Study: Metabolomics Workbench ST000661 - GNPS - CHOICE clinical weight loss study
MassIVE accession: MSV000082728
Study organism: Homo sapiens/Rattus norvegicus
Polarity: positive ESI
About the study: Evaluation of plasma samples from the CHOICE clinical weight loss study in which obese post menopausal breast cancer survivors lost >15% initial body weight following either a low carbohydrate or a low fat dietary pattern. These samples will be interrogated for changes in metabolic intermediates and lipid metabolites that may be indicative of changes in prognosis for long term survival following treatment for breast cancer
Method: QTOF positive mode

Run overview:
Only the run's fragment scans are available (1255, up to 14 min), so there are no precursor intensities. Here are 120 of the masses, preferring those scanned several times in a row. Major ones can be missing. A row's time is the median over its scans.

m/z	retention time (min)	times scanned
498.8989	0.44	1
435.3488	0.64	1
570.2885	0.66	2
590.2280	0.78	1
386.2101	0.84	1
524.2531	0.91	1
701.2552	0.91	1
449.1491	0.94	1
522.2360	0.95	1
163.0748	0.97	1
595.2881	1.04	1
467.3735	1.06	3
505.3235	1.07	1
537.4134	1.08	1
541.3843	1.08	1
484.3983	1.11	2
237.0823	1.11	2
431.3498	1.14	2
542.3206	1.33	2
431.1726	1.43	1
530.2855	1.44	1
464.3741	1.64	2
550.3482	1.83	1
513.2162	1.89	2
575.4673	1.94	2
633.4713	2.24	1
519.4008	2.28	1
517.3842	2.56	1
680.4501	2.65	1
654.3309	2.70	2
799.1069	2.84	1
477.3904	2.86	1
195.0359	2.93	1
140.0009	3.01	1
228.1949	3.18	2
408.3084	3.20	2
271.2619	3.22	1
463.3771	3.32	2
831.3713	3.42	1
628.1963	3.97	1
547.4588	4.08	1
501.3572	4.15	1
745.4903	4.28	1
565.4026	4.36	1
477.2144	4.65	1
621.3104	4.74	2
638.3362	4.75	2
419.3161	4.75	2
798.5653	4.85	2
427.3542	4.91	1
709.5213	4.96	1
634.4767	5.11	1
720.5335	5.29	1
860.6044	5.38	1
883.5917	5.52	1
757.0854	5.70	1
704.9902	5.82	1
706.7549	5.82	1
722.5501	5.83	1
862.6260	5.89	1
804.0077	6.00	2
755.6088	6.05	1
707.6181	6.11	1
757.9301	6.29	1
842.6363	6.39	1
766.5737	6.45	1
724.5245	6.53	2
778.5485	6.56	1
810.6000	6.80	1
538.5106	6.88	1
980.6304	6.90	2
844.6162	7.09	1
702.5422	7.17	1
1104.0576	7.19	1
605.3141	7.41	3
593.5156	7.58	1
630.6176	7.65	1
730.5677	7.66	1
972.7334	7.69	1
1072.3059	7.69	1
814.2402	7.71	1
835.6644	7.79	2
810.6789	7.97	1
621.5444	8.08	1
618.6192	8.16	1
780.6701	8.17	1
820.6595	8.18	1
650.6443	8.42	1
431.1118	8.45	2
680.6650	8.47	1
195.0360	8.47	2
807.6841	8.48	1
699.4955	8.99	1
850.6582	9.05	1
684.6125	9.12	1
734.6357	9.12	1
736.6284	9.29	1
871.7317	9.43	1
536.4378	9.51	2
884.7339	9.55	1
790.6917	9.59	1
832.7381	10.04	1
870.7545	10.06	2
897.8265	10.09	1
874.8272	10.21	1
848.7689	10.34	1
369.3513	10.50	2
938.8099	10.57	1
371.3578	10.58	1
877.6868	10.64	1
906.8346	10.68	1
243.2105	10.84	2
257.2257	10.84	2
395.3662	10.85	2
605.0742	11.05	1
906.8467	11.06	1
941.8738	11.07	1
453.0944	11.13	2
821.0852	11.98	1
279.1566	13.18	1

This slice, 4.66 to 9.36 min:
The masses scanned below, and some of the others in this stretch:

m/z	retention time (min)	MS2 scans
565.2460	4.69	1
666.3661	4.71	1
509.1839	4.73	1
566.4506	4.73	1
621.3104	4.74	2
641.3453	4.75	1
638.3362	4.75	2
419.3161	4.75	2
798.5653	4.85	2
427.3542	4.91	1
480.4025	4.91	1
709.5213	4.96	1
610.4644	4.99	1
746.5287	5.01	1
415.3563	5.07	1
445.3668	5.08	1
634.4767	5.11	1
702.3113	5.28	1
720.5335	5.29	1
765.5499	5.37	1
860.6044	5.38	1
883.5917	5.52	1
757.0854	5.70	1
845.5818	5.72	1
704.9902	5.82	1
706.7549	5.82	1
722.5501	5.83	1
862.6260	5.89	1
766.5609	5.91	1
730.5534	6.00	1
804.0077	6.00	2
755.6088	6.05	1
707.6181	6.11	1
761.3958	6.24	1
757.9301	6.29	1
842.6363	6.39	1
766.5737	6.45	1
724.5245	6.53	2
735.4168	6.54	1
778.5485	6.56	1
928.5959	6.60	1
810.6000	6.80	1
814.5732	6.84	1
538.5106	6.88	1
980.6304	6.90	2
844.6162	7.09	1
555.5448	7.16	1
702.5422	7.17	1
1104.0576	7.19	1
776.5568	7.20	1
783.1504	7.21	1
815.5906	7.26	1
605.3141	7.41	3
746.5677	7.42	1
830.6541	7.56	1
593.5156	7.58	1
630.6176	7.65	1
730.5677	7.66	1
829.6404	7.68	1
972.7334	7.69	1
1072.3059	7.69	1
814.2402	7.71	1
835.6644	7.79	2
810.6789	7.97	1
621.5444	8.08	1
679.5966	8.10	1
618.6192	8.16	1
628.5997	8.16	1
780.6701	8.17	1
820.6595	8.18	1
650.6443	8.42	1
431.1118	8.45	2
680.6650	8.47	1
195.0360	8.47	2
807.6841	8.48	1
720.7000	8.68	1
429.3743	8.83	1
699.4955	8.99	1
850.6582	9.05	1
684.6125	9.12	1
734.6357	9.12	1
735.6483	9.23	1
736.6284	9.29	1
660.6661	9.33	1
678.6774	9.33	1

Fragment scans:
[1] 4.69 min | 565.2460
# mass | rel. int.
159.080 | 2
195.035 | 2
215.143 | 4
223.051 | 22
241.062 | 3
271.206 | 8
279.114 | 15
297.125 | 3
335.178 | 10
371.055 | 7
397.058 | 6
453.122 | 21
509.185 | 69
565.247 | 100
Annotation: Tentative composition C29H43O7P2+.
Annotated peaks:
m/z 215.143 C15H19O+
m/z 223.051 C11H12O3P+
m/z 271.206 C19H27O+
m/z 335.178 C19H28O3P+
m/z 453.122 C21H27O7P2+
m/z 509.185 C25H35O7P2+
m/z 565.247 precursor

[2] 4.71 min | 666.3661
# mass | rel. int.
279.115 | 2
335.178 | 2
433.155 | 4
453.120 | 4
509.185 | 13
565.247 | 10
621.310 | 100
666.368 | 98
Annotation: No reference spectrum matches. Tentative formulas, best first: C29H57NNaO14+, score 0.17. Precursor loses C2H7N to 621.310.

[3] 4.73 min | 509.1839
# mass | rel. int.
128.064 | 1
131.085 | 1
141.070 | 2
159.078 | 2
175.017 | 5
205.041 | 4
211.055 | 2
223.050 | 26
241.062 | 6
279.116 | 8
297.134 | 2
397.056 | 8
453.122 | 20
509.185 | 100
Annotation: Likely metal adduct ion.

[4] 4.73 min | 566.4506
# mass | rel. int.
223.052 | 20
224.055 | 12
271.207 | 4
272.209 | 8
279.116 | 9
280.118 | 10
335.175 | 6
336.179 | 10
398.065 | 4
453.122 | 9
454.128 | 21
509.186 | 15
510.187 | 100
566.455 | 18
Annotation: Tentative composition C30H65NO6P+.

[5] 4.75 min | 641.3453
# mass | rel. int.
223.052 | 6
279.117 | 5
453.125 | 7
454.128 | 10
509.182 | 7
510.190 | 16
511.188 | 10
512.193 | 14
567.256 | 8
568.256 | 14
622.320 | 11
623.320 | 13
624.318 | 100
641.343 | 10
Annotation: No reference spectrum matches. Tentative formulas, best first: C35H49N2O9+, score 0.09. Precursor loses NH3 to 624.318.

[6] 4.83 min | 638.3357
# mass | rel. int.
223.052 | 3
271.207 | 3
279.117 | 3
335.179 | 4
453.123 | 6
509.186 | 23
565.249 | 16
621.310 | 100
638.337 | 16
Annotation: Tentative composition C33H54NO7P2+.
Annotated peaks:
m/z 453.123 C21H27O7P2+
m/z 509.186 C25H35O7P2+
m/z 565.249 C29H43O7P2+
m/z 621.310 C33H51O7P2+
m/z 638.337 precursor
Candidates for C33H50O7P2 [M+NH4]+, with the chance of each:
0.39 CC(C)(C)c1ccc(OP2OCC3(CO2)COP(=O)(Oc2ccc(C(C)(C)C)cc2C(C)(C)C)OC3)c(C(C)(C)C)c1
0.61 other

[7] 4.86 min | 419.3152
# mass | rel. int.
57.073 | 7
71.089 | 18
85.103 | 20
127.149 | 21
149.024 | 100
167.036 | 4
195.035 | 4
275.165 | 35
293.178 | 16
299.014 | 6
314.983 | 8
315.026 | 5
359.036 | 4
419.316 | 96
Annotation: C26H43O4+; most likely C26H42O4 as [M+H]+. No structure assigned. Class: Benzene and substituted derivatives. This scan alone may not settle the call.
Annotated peaks:
m/z 127.149 C9H19+
m/z 149.024 C8H5O3+
m/z 275.165 C17H23O3+
m/z 419.316 precursor
Candidates for C26H42O4 [M+H]+, with the chance of each:
0.27 Diisononyl phthalate, CC(C)CCCCCCOC(=O)c1ccccc1C(=O)OCCCCCCC(C)C
0.05 Dinonyl phthalate, CCCCCCCCCOC(=O)c1ccccc1C(=O)OCCCCCCCCC
0.04 bis(2,6-dimethylheptan-2-yl) benzene-1,2-dicarboxylate, CC(C)CCCC(C)(C)OC(=O)c1ccccc1C(=O)OC(C)(C)CCCC(C)C
0.04 Octyl decyl phthalate, CCCCCCCCCCOC(=O)c1ccccc1C(=O)OCCCCCCCC
0.03 bis(2,6-dimethylheptan-2-yl) benzene-1,4-dicarboxylate, CC(C)CCCC(C)(C)OC(=O)c1ccc(C(=O)OC(C)(C)CCCC(C)C)cc1
0.57 other

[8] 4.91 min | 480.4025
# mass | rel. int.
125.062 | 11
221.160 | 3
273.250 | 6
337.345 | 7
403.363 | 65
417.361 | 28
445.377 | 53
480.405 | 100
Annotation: Tentative composition C29H54NO4+. This scan alone may not settle the call.

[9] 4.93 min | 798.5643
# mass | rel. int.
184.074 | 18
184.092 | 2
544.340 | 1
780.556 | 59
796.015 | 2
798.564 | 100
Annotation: Probably PC 36:4;O, C44H80NO9P, as [M+H]+. This scan alone may not settle the call.
Annotated peaks:
m/z 184.074 C5H15NO4P+
m/z 780.556 C44H79NO8P+
m/z 798.564 precursor

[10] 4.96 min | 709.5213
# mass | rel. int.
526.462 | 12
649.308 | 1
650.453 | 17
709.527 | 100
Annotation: Tentatively the lipid SM 33:2;O2 (C38H75N2O6P, [M+Na]+). This scan alone may not settle the call.
Annotated peaks:
m/z 650.453 C35H66NNaO6P+
m/z 709.527 precursor

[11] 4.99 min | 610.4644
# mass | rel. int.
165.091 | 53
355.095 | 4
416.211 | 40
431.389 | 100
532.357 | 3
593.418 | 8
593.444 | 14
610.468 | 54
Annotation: Tentatively Cc1c(C)c2c(c(C)c1OC1OC(CO)C(O)C(O)C1O)CCC(C)(CCCC(C)CCCC(C)CCCC(C)C)O2 or a related isomer (C35H60O7, [M+NH4]+). Class: Prenol lipids.
Annotated peaks:
m/z 165.091 C10H13O2+
m/z 431.389 C29H51O2+
m/z 593.444 C35H61O7+
m/z 610.468 precursor

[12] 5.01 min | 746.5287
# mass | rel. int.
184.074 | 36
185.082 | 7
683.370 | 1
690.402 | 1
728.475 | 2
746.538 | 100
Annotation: Probably PC 32:2;O, C40H76NO9P, as [M+H]+. This scan alone may not settle the call.
Annotated peaks:
m/z 184.074 C5H15NO4P+
m/z 746.538 precursor

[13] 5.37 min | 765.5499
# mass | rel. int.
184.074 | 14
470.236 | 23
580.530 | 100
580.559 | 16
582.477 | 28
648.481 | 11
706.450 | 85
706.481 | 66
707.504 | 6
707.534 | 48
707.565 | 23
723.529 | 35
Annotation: Tentative composition C41H79N2NaO7P+. Class: Sphingolipids.
Annotated peaks:
m/z 706.481 C38H70NNaO7P+
m/z 707.534 C40H77NaO6P+
m/z 723.529 C40H77NaO7P+

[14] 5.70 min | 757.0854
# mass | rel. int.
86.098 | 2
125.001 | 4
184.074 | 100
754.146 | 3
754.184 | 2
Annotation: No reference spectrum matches. Tentative formulas, best first: C31H26NaO21+, score 0.10.

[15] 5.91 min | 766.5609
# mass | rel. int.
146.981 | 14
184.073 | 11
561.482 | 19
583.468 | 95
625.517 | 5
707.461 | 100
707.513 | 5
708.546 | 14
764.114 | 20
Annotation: Tentative composition C44H79NO7P+. The selected precursor is its M+2 isotope peak.

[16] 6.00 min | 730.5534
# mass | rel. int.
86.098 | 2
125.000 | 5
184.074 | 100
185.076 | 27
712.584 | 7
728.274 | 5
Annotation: Tentative composition C44H77NO5P+. Another ion of the same compound would help confirm this.
Annotated peaks:
m/z 125.000 C2H6O4P+
m/z 184.074 C5H15NO4P+

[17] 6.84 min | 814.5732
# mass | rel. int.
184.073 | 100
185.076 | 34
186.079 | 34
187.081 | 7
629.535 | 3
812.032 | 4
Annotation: Tentative composition C48H81NO7P+. Another ion of the same compound would help confirm this.
Annotated peaks:
m/z 184.073 C5H15NO4P+

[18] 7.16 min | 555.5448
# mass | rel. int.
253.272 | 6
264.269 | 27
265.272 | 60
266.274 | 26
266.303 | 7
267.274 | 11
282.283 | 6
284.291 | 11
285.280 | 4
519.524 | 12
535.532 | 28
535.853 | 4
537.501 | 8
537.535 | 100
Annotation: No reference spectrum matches. Formula: undetermined. Precursor loses H2O to 537.535, 2 H2O to 519.524.

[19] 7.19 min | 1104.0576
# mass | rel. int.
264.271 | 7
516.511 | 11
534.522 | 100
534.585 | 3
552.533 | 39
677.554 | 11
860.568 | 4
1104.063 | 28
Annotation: Tentative composition C70H139N2O6+. Much of the strong signal is not assigned to this ion.

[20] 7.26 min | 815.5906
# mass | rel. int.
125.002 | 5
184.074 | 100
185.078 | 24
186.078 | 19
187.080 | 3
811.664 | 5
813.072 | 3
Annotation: C44H84N2O9P+; most likely C44H80NO9P as [M+NH4]+. No structure assigned. Class: Glycerophospholipids.
Annotated peaks:
m/z 184.074 C5H15NO4P+

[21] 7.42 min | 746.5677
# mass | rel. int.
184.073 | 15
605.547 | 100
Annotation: Composition C41H81NO8P+; not identified further. This scan alone may not settle the call.

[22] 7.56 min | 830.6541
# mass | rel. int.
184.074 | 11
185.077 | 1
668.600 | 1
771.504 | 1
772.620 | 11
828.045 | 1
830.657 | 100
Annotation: Tentative composition C47H91NO8P+.

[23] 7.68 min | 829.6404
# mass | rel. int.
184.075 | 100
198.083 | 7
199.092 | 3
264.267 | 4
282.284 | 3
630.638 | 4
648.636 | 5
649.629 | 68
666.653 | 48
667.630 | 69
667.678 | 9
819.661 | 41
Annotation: Tentatively the lipid PC O-38:4;O (C46H86NO8P, [M+NH4]+).
Annotated peaks:
m/z 184.075 C12H10NO+

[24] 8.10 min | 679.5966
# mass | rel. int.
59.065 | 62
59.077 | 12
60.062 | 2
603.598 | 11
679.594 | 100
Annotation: Composition C41H79N2O5+; not identified further. Another ion of the same compound would help confirm this.

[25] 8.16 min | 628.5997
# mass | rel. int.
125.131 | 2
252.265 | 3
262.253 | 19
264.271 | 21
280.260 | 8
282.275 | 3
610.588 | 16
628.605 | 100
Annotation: Composition C42H78NO2+; not identified further. This scan alone may not settle the call.

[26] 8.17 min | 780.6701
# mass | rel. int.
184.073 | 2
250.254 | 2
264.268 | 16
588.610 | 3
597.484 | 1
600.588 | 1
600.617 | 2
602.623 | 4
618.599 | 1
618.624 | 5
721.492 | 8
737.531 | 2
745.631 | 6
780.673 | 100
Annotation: C47H90NO7+; most likely C47H91NO8 as [M+H-H2O]+. No structure assigned. This scan alone may not settle the call.
Annotated peaks:
m/z 250.254 C17H32N+
m/z 264.268 C18H34N+
m/z 588.610 C40H78NO+
m/z 602.623 C41H80NO+
m/z 618.599 C44H76N+
m/z 745.631 C47H85O6+
m/z 780.673 precursor

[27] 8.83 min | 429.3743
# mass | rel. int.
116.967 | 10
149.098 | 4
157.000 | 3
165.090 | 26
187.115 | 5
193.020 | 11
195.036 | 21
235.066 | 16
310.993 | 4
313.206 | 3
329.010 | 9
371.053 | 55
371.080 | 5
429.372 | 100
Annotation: Tentative composition C29H49O2+. This scan alone may not settle the call.

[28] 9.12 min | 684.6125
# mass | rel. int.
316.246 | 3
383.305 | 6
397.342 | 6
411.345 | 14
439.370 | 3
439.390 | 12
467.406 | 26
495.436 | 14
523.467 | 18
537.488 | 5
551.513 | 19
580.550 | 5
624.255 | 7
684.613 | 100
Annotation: Composition C41H82NO6+; not identified further.

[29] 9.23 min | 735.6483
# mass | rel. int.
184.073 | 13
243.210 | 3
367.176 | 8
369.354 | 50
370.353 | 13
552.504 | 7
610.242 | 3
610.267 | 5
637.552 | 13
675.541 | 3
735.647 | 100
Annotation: Tentative composition C49H84NO3+. The selected precursor is its M+1 isotope peak.

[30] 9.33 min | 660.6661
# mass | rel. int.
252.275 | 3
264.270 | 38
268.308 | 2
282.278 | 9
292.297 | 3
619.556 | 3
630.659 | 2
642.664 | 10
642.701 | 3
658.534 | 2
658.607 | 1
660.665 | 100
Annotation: Composition C44H86NO2+; not identified further. Class: Sphingolipids. This scan alone may not settle the call.
Annotated peaks:
m/z 264.270 C18H34N+
m/z 282.278 C18H36NO+
m/z 630.659 C43H84NO+
m/z 660.665 precursor

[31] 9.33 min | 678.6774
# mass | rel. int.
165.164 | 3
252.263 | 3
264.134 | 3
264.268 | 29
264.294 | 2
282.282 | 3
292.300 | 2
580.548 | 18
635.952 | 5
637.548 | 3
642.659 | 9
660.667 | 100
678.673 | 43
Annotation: Tentatively the lipid Cer 44:1;O2 (C44H87NO3, [M+H]+).
Annotated peaks:
m/z 264.268 C18H34N+
m/z 642.659 C44H84NO+
m/z 660.667 C44H86NO2+
m/z 678.673 precursor

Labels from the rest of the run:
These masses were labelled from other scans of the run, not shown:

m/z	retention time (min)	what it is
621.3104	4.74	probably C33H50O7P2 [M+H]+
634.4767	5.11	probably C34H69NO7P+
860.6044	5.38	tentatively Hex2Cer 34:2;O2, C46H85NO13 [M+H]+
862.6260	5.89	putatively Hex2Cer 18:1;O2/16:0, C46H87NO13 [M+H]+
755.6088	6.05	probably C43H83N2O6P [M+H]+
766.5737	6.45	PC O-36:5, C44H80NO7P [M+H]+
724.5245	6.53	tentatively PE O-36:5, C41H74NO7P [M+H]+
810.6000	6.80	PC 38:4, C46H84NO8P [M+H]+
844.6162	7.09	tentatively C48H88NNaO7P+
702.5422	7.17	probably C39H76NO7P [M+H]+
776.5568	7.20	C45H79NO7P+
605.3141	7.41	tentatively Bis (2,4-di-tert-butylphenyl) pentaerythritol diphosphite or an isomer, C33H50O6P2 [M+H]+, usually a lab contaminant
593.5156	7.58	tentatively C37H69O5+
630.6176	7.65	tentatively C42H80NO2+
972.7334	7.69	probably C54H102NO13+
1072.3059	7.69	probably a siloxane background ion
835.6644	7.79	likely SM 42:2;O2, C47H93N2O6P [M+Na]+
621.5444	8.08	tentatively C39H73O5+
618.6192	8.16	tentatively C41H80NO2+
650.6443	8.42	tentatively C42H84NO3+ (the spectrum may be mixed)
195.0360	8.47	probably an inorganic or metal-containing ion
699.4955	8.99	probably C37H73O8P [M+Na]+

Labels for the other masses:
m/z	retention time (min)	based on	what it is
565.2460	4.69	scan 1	tentatively C29H43O7P2+
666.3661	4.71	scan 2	unknown
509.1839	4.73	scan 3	probably a metal adduct ion
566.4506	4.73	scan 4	tentatively C30H65NO6P+
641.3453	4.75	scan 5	unknown
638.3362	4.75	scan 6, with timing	probably [M+NH4]+ of the molecule that gives 621.3104 (C33H50O7P2)
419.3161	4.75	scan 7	probably C26H42O4 [M+H]+
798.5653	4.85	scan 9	likely PC 36:4;O, C44H80NO9P [M+H]+
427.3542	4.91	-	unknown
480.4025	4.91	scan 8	tentatively C29H54NO4+
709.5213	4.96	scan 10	tentatively SM 33:2;O2, C38H75N2O6P [M+Na]+
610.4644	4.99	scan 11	tentatively Cc1c(C)c2c(c(C)c1OC1OC(CO)C(O)C(O)C1O)CCC(C)(CCCC(C)CCCC(C)CCCC(C)C)O2 or an isomer, C35H60O7 [M+NH4]+
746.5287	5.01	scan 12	likely PC 32:2;O, C40H76NO9P [M+H]+
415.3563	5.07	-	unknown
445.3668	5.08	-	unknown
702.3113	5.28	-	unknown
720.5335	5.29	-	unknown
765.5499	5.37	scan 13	tentatively C41H79N2NaO7P+
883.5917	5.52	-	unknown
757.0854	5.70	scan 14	unknown
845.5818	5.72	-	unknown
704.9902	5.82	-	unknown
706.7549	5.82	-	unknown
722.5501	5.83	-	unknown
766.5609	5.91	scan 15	perhaps an isotope peak of C44H79NO7P+
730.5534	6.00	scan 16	tentatively C44H77NO5P+
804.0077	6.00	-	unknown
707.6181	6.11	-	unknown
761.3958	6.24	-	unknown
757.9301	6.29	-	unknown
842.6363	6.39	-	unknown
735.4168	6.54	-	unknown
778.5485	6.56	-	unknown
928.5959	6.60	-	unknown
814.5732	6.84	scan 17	tentatively C48H81NO7P+
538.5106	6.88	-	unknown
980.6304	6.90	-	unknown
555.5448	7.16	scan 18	unknown
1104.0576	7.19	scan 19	tentatively C70H139N2O6+ (the spectrum may be mixed)
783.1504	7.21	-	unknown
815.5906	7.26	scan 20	probably C44H80NO9P [M+NH4]+
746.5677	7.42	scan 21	probably C41H81NO8P+
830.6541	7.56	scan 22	perhaps an isotope peak of C47H91NO8P+
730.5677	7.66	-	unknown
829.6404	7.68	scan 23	tentatively PC O-38:4;O, C46H86NO8P [M+NH4]+
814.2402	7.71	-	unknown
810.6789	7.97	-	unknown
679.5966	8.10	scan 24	probably C41H79N2O5+
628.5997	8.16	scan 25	probably C42H78NO2+
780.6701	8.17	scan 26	probably C47H91NO8 [M+H-H2O]+
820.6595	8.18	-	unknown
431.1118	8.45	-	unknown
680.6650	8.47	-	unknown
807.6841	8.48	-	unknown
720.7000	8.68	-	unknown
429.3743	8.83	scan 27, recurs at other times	tentatively C29H49O2+ (perhaps background, or a peak's tail)
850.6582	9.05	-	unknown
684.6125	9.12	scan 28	probably C41H82NO6+
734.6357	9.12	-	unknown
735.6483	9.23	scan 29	perhaps an isotope peak of C49H84NO3+
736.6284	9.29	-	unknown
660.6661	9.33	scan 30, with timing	probably [M+H-H2O]+ of the molecule that gives 678.6774 (tentatively Cer 44:1;O2)
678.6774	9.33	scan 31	tentatively Cer 44:1;O2, C44H87NO3 [M+H]+

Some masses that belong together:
- At 4.74 min, 2 masses probably come from one molecule, C33H50O7P2: 621.3104 [M+H]+ and 638.3362 [M+NH4]+.
- At 9.33 min, 2 masses probably come from one molecule, tentatively Cer 44:1;O2 (C44H87NO3): 678.6774 [M+H]+ and 660.6661 [M+H-H2O]+.